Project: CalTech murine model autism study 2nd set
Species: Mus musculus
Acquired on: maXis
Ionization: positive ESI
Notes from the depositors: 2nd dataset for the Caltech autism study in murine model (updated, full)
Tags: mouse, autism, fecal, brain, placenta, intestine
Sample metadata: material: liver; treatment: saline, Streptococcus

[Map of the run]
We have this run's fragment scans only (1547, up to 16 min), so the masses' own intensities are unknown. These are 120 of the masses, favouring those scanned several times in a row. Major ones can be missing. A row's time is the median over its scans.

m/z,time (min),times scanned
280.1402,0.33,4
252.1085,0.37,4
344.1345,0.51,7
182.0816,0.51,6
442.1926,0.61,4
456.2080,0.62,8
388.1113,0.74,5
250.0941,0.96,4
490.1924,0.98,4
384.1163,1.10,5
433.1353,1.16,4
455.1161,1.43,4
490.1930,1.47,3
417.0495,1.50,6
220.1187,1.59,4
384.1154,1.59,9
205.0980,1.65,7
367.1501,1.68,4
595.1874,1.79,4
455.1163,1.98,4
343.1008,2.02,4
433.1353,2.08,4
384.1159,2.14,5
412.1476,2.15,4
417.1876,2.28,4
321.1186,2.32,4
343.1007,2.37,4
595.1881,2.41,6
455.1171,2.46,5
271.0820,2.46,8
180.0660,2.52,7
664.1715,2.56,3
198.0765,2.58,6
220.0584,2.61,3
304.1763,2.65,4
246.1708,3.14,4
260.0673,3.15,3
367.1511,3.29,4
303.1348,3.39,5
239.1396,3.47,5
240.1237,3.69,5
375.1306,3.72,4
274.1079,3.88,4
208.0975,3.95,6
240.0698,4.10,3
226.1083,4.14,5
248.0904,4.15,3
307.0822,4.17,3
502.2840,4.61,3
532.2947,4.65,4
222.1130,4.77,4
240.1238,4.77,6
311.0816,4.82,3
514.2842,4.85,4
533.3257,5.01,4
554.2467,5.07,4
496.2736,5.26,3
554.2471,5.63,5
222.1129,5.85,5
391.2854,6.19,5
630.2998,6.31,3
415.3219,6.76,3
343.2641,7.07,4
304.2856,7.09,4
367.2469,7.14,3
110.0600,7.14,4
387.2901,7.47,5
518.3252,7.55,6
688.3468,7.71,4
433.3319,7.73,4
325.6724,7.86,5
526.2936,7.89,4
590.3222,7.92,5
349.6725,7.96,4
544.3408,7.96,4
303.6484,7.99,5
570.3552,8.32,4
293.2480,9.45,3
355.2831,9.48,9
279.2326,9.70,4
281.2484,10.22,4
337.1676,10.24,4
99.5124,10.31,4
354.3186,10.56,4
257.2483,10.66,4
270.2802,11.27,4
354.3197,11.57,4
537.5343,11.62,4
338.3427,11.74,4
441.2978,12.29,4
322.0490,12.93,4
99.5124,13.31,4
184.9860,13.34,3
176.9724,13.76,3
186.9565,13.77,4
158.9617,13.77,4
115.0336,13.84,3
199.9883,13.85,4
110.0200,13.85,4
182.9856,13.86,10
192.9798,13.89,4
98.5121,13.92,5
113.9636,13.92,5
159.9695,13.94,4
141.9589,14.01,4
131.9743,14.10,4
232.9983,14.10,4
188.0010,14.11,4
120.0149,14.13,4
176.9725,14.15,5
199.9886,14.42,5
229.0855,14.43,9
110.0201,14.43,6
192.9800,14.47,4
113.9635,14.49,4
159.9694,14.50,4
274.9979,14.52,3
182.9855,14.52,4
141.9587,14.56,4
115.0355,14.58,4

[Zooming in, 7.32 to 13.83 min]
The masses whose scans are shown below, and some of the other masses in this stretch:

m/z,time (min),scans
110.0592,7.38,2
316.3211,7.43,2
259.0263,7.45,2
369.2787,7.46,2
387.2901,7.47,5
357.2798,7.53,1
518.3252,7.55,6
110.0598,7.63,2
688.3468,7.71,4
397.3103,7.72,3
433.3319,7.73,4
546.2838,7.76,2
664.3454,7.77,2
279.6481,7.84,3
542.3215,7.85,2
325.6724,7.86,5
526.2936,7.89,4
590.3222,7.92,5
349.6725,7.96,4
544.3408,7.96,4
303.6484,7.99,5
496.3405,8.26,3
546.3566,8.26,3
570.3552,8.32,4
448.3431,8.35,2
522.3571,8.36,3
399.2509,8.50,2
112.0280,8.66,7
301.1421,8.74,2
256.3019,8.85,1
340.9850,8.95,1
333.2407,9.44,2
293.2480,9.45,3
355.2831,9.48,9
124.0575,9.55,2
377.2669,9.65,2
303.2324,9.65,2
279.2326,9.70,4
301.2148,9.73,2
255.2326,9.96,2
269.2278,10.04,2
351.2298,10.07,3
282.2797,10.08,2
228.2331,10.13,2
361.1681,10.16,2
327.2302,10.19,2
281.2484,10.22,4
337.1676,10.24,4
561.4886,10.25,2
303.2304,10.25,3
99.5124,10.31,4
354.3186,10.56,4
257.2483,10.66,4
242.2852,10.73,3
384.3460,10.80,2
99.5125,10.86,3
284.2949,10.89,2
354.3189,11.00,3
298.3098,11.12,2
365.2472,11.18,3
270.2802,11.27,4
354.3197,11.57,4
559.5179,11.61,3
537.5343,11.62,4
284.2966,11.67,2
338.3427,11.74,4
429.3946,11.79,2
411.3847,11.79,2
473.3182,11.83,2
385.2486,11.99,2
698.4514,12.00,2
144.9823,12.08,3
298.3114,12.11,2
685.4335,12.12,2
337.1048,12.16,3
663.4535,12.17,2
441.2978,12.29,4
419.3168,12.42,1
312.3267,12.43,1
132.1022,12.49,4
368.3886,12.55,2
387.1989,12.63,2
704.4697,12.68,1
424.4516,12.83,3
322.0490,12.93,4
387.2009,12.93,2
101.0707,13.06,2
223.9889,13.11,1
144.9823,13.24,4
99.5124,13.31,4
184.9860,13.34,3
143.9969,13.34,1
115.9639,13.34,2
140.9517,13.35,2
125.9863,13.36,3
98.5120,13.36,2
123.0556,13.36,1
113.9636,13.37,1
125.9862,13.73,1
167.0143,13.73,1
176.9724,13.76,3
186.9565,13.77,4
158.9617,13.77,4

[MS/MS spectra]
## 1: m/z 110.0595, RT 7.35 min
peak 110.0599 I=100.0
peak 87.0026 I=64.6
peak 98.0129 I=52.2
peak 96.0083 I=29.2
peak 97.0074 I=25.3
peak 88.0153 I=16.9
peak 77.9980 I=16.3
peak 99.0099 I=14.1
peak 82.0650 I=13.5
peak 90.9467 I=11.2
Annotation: Ion formula probably C6H8NO+. Some main peaks are unassigned, so the spectrum may be mixed.

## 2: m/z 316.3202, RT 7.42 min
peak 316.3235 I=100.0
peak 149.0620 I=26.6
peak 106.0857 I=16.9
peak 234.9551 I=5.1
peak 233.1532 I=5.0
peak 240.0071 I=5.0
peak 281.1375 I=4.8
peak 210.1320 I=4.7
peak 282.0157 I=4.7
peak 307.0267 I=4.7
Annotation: Ion formula probably C19H42NO2+. A better scan would help confirm this.

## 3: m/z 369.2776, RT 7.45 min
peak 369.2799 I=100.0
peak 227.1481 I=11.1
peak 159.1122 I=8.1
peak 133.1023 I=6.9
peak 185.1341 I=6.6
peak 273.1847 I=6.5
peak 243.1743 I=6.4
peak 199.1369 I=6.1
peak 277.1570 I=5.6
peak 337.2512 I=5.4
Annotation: Ion formula probably C25H37O2+. A better scan would help confirm this.

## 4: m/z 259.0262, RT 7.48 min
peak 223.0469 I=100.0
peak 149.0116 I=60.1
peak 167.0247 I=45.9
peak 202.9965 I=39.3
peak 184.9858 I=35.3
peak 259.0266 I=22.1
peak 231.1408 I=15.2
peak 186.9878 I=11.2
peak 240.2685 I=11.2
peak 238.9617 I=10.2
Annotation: Reads as metal adduct ion.

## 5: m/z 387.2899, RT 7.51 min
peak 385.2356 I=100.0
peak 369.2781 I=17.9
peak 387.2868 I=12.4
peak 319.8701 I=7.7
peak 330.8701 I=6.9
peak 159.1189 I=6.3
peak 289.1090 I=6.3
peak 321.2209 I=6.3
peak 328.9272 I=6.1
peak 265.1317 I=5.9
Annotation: Ion formula probably C25H39O3+. Some main peaks are unassigned, so the spectrum may be mixed.

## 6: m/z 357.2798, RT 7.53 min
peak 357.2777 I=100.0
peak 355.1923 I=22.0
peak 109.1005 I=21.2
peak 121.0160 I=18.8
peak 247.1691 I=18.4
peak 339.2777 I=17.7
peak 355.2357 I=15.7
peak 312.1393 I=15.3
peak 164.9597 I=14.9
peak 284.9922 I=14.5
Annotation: The ion is C24H37O2+. A better scan would help confirm this. Some main peaks are unassigned, so the spectrum may be mixed.

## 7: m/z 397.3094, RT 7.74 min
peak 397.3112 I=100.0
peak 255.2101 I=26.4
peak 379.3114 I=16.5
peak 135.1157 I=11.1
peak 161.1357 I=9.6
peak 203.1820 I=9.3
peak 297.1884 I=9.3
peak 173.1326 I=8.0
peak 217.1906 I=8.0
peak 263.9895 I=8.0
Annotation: Ion formula probably C27H41O2+.

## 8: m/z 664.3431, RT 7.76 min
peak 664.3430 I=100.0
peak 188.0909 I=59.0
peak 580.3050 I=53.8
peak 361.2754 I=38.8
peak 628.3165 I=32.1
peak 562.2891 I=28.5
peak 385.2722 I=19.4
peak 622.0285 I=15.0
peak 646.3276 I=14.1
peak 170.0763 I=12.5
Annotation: Ion formula probably C31H55NO12P+. A better scan would help confirm this.

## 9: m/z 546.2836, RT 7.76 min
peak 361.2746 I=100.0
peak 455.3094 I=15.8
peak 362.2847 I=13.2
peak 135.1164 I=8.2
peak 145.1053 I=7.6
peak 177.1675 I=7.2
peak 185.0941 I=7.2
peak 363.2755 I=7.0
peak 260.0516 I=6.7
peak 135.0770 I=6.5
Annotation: Probably LPS 20:4, C26H44NO9P, as [M+H]+.
Peak assignments: m/z 135.1164 C10H15+; m/z 185.0941 C6H18O4P+; m/z 361.2746 C23H37O3+; m/z 362.2847 C19H41NO3P+; m/z 363.2755 C19H39O6+

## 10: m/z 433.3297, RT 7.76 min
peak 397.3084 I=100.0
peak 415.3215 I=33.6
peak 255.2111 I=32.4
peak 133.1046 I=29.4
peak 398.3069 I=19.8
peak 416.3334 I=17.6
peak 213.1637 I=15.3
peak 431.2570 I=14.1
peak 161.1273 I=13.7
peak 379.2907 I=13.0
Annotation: Ion formula probably C27H45O4+. Some main peaks are unassigned, so the spectrum may be mixed.

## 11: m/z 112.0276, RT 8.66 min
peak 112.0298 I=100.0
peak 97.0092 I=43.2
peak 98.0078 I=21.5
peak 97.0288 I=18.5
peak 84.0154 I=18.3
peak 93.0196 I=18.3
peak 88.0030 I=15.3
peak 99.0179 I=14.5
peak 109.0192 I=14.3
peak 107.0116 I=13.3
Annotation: Low-mass fragments fit 99.0179 C3H3N2O2+. Formula: undetermined. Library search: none.

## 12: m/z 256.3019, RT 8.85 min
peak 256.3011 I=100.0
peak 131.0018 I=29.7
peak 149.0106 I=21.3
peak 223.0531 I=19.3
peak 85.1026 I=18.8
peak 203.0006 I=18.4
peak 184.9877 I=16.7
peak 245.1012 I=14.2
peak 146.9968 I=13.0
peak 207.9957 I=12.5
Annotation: Low-mass fragments fit 85.1026 C6H13+. Formula: undetermined. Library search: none.

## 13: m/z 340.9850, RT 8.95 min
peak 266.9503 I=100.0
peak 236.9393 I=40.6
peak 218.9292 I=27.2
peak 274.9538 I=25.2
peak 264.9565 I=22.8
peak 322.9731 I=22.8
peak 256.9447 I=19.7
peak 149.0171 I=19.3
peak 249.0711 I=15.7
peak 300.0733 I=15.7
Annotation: Neutral losses: H2O to 322.9731. Formula: undetermined. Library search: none.

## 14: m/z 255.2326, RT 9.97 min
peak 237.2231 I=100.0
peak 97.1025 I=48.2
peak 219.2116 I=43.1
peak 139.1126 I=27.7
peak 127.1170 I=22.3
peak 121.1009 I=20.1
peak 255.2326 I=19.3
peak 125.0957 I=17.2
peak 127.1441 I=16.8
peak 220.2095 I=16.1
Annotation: The ion is C16H31O2+.
Peak assignments: m/z 97.1025 C7H13+; m/z 121.1009 C9H13+; m/z 125.0957 C8H13O+; m/z 139.1126 C9H15O+; m/z 219.2116 C16H27+ (loss of 2 H2O); m/z 237.2231 C16H29O+ (loss of H2O); m/z 255.2326 precursor

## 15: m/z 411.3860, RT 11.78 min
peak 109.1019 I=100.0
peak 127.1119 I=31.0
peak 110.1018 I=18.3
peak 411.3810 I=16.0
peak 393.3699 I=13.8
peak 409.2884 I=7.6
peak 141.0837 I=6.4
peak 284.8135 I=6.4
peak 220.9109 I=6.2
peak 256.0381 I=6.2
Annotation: Ion formula probably C26H51O3+. A better scan would help confirm this.
Peak assignments: m/z 109.1019 C8H13+; m/z 127.1119 C8H15O+; m/z 411.3810 precursor
Structure candidates for C26H50O3 [M+H]+, most likely first: 4-(oxolan-2-yl)butan-2-yl octadecanoate, CCCCCCCCCCCCCCCCCC(=O)OC(C)CCC1CCCO1 (4%); octanoyl octadecanoate, CCCCCCCCCCCCCCCCCC(=O)OC(=O)CCCCCCC (3%); 6-(oxiran-2-yl)hexyl octadecanoate, CCCCCCCCCCCCCCCCCC(=O)OCCCCCCC1CO1 (3%); other (90%)

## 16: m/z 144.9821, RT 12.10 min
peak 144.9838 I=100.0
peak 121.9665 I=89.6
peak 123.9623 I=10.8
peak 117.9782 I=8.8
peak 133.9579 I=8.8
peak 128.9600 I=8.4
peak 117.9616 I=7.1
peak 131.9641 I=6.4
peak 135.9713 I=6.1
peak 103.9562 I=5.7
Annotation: Reads as inorganic or metal-containing ion.

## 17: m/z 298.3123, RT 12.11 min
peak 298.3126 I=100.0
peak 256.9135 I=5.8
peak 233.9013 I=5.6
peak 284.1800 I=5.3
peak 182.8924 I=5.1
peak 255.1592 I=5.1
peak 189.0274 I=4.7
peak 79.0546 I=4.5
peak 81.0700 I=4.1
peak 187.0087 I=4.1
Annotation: Ion formula probably C19H40NO+. A better scan would help confirm this.

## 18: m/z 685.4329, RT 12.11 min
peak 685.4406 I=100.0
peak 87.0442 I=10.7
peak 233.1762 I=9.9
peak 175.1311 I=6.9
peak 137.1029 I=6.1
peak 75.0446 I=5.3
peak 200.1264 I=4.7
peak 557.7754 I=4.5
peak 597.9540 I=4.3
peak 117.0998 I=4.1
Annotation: Ion formula probably C42H63NaO4P+. This ion alone may not settle the call.

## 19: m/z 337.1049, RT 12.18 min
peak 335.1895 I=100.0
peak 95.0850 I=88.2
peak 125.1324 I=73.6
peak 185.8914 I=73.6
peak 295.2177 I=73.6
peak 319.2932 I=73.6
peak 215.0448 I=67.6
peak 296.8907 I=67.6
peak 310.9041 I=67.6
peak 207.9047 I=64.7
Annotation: Ion formula probably C18H18NaO5+. This spectrum alone may not be enough to confirm it.

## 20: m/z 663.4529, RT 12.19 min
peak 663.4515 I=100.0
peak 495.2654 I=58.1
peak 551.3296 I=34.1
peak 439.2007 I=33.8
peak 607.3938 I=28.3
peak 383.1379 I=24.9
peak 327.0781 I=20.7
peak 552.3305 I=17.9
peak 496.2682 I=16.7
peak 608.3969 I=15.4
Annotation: Likely Tris(2,4-di-tert-butylphenyl)phosphate, CC(C)(C)c1ccc(OP(=O)(Oc2ccc(C(C)(C)C)cc2C(C)(C)C)Oc2ccc(C(C)(C)C)cc2C(C)(C)C)c(C(C)(C)C)c1 or a close isomer (C42H63O4P, [M+H]+). Likely class: Organic phosphoric acids and derivatives.
Peak assignments: m/z 327.0781 C18H16O4P+; m/z 495.2654 C30H40O4P+; m/z 551.3296 C34H48O4P+; m/z 607.3938 C38H56O4P+ (loss of C4H8); m/z 608.3969 C38H57O4P+•; m/z 663.4515 precursor
Structure candidates for C42H63O4P [M+H]+, most likely first: Tris(2,4-di-tert-butylphenyl)phosphate, CC(C)(C)c1ccc(OP(=O)(Oc2ccc(C(C)(C)C)cc2C(C)(C)C)Oc2ccc(C(C)(C)C)cc2C(C)(C)C)c(C(C)(C)C)c1 (42%); other (58%)

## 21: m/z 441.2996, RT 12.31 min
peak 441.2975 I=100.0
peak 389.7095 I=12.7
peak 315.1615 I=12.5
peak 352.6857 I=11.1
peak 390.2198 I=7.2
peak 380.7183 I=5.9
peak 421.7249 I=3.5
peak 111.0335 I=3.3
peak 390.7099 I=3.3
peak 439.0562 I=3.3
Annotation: Ion formula probably C26H42NaO4+. This ion alone may not settle the call.

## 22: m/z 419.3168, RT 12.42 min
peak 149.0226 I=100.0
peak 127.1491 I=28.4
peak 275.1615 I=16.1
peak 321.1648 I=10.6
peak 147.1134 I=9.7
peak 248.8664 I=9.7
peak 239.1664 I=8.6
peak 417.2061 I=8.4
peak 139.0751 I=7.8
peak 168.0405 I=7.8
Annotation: Ion C26H43O4+, likely [M+H]+ of C26H42O4; structure open. Likely class: Benzene and substituted derivatives.
Peak assignments: m/z 127.1491 C9H19+; m/z 139.0751 C8H11O2+; m/z 149.0226 C8H5O3+; m/z 239.1664 C14H23O3+
Structure candidates for C26H42O4 [M+H]+, most likely first: Diisononyl phthalate, CC(C)CCCCCCOC(=O)c1ccccc1C(=O)OCCCCCCC(C)C (10%); bis(2-ethylheptyl) benzene-1,2-dicarboxylate, CCCCCC(CC)COC(=O)c1ccccc1C(=O)OCC(CC)CCCCC (4%); bis(4,5,5-trimethylhexyl) benzene-1,2-dicarboxylate, CC(CCCOC(=O)c1ccccc1C(=O)OCCCC(C)C(C)(C)C)C(C)(C)C (3%); bis(4,5-dimethylheptyl) benzene-1,2-dicarboxylate, CCC(C)C(C)CCCOC(=O)c1ccccc1C(=O)OCCCC(C)C(C)CC (3%); other (80%)

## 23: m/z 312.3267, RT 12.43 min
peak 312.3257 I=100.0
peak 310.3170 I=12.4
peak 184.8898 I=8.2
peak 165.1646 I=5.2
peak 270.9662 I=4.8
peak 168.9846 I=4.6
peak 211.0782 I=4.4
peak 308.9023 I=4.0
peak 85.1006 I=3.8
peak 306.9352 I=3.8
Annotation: Ion formula probably C20H42NO+. A better scan would help confirm this.

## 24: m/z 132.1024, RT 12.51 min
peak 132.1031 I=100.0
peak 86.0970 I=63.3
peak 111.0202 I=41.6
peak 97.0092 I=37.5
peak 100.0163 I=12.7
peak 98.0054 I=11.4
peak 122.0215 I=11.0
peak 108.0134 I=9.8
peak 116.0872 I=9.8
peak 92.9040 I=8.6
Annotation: Ion C6H14NO2+, likely [M+H]+ of C6H13NO2; structure open.

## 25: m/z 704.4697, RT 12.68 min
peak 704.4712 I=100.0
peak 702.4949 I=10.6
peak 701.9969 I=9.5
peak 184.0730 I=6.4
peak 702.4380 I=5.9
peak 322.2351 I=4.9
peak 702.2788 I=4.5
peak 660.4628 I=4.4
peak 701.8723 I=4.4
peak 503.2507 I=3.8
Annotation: Lipid: PC O-32:8 (C40H66NO7P, [M+H]+).
Peak assignments: m/z 184.0730 C5H15NO4P+; m/z 704.4712 precursor

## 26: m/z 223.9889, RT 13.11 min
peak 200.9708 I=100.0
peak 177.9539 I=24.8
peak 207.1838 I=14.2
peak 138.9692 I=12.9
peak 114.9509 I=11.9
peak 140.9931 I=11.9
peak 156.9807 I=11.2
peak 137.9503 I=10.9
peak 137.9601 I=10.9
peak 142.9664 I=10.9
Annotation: Reads as inorganic or metal-containing ion. A better scan would help confirm this.

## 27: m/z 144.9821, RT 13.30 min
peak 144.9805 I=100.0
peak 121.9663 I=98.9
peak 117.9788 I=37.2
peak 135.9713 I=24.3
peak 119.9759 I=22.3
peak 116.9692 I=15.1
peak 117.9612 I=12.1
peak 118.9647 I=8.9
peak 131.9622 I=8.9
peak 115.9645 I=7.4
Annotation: Reads as inorganic or metal-containing ion.

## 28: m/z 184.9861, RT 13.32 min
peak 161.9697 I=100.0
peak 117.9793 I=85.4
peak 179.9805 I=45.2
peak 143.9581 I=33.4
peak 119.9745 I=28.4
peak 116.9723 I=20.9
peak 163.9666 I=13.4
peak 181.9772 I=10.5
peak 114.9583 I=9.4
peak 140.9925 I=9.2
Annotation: Reads as inorganic or metal-containing ion.

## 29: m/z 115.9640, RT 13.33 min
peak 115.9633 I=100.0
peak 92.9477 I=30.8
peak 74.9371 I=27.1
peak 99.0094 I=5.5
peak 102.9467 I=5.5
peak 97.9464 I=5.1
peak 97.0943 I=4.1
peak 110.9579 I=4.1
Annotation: Reads as inorganic or metal-containing ion.

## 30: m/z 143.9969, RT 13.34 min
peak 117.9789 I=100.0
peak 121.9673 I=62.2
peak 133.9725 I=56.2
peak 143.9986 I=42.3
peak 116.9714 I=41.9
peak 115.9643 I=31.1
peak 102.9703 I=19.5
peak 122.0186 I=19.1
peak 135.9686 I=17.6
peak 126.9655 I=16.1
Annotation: Reads as inorganic or metal-containing ion.

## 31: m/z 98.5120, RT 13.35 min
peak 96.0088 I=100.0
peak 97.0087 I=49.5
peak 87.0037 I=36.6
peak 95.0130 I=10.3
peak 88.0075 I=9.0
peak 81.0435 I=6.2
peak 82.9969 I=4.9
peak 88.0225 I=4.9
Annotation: Formula: undetermined. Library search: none.

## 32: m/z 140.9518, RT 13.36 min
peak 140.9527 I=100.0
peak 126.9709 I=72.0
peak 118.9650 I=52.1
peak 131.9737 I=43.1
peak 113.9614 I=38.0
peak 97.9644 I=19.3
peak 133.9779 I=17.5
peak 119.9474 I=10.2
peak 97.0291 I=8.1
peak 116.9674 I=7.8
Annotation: Reads as inorganic or metal-containing ion. A better scan would help confirm this.

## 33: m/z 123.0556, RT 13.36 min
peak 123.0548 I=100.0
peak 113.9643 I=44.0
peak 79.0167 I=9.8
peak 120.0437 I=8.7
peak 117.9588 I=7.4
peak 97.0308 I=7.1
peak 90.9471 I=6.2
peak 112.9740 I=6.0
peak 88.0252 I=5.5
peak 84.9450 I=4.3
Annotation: Ion formula probably C6H7N2O+.

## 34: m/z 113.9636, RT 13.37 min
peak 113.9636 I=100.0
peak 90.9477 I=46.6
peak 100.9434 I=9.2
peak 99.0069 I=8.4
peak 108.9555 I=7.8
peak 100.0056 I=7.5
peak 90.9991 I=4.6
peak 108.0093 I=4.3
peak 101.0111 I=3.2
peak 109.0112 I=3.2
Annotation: Reads as inorganic or metal-containing ion.

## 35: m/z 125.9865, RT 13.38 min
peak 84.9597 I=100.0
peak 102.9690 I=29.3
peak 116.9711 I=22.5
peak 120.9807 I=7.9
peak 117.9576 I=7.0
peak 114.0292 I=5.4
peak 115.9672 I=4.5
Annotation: Reads as inorganic or metal-containing ion.

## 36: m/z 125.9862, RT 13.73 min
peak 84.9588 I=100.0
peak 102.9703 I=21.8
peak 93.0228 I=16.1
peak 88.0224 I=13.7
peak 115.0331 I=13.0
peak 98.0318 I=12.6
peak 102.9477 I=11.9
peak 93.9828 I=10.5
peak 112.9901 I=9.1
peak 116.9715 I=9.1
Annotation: Reads as inorganic or metal-containing ion. A better scan would help confirm this.

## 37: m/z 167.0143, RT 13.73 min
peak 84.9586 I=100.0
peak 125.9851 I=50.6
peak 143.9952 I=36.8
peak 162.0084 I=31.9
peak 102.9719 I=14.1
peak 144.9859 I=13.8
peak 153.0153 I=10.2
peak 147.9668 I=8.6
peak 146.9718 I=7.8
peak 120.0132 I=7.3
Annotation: Reads as manganese adduct ion (MnC6H10NO+).

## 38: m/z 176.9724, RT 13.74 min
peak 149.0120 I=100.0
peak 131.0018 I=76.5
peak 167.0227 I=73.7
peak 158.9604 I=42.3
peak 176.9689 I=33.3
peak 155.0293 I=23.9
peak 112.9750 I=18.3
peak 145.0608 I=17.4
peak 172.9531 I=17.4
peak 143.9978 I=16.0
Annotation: Ion formula probably CH7O6P2+. A better scan would help confirm this. Some main peaks are unassigned, so the spectrum may be mixed.

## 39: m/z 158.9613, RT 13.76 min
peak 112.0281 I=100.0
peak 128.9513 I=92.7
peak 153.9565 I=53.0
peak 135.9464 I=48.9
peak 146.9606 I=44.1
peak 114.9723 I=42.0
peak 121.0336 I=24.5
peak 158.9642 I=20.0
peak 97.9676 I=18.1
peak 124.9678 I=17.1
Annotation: Reads as salt cluster ion.

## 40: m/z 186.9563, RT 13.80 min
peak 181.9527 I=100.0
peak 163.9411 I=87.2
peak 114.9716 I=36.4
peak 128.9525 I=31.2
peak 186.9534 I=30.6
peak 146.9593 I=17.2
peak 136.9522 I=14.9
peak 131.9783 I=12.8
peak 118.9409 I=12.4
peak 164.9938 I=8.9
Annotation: Reads as inorganic or metal-containing ion.

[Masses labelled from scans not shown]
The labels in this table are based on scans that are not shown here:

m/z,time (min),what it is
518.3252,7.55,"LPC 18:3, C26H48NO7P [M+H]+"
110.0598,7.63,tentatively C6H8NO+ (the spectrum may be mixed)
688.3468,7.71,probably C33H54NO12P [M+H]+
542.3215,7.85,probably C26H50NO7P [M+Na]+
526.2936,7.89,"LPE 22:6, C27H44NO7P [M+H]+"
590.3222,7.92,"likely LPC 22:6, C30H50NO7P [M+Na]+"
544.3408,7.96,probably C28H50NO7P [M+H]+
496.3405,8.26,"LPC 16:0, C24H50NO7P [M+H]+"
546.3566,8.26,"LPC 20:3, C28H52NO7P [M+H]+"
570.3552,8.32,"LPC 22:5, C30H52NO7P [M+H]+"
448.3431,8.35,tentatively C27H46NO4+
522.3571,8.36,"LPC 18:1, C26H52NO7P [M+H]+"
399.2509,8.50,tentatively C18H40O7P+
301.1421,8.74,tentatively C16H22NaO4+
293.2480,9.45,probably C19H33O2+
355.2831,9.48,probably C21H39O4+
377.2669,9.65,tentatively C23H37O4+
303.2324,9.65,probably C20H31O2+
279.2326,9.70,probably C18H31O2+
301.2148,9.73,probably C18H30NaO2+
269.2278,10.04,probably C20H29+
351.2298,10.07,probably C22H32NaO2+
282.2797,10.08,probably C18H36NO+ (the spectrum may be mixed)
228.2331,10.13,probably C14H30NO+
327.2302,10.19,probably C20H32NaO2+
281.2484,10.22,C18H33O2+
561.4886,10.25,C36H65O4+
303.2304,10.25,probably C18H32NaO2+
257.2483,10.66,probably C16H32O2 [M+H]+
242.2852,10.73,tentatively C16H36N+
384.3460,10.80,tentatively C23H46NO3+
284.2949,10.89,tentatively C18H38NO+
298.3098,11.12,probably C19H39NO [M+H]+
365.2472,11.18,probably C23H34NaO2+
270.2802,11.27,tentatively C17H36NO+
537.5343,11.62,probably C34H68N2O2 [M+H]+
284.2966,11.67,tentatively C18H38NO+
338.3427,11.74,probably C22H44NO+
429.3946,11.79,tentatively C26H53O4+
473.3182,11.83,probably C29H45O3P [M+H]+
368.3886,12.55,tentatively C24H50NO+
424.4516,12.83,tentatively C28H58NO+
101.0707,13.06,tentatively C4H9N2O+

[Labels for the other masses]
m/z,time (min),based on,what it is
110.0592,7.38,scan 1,tentatively C6H8NO+ (the spectrum may be mixed)
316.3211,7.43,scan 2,tentatively C19H42NO2+
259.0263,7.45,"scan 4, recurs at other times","probably a metal adduct ion (perhaps background, or a peak's tail)"
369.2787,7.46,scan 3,tentatively C25H37O2+
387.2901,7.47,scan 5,tentatively C25H39O3+ (the spectrum may be mixed)
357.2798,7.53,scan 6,probably C24H37O2+ (the spectrum may be mixed)
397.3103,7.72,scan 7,tentatively C27H41O2+
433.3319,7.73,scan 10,tentatively C27H45O4+ (the spectrum may be mixed)
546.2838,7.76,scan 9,"likely LPS 20:4, C26H44NO9P [M+H]+"
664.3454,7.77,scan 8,tentatively C31H55NO12P+
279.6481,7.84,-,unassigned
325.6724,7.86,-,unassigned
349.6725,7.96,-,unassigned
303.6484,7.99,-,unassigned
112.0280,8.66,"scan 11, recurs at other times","unassigned (perhaps background, or a peak's tail)"
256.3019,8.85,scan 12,unassigned
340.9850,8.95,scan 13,unassigned
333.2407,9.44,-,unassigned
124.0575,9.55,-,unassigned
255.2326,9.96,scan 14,C16H31O2+
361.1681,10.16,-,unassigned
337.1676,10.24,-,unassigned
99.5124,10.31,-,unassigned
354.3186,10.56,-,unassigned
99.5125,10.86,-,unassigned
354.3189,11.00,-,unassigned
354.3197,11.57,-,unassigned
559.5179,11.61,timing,probably [M+Na]+ of the molecule that gives 537.5343 (C34H68N2O2)
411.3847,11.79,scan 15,tentatively C26H51O3+
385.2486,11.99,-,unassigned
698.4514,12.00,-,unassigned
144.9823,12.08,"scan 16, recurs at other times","probably an inorganic or metal-containing ion (perhaps background, or a peak's tail)"
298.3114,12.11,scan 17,tentatively C19H40NO+
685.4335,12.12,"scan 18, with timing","probably [M+Na]+ of the molecule that gives 663.4535 (likely Tris(2,4-di-tert-butylphenyl)phosphate or an isomer), usually a lab contaminant"
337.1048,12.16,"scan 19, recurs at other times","tentatively C18H18NaO5+ (perhaps background, or a peak's tail)"
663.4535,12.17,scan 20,"likely Tris(2,4-di-tert-butylphenyl)phosphate or an isomer, C42H63O4P [M+H]+, usually a lab contaminant"
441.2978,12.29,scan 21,tentatively C26H42NaO4+
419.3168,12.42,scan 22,probably C26H42O4 [M+H]+
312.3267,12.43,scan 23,tentatively C20H42NO+
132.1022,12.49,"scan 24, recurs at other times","probably C6H13NO2 [M+H]+ (perhaps background, or a peak's tail)"
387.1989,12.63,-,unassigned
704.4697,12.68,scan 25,"PC O-32:8, C40H66NO7P [M+H]+"
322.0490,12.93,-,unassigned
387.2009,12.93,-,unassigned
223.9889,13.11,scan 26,probably an inorganic or metal-containing ion
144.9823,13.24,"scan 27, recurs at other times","probably an inorganic or metal-containing ion (perhaps background, or a peak's tail)"
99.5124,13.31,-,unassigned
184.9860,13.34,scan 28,probably an inorganic or metal-containing ion
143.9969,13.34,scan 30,probably an inorganic or metal-containing ion
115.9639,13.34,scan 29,probably an inorganic or metal-containing ion
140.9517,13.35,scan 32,probably an inorganic or metal-containing ion
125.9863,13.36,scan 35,probably an inorganic or metal-containing ion
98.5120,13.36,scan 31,unassigned
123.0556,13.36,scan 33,tentatively C6H7N2O+
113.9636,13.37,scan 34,probably an inorganic or metal-containing ion
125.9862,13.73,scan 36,probably an inorganic or metal-containing ion
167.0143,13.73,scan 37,probably a manganese adduct ion
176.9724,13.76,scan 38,tentatively CH7O6P2+ (the spectrum may be mixed)
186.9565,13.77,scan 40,probably an inorganic or metal-containing ion
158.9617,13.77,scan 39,probably a salt cluster ion

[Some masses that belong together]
- At 11.62 min, 2 masses probably come from one molecule, C34H68N2O2: 537.5343 [M+H]+ and 559.5179 [M+Na]+.
- At 12.17 min, 2 masses probably come from one molecule, likely Tris(2,4-di-tert-butylphenyl)phosphate or an isomer (C42H63O4P), usually a lab contaminant: 663.4535 [M+H]+ and 685.4335 [M+Na]+.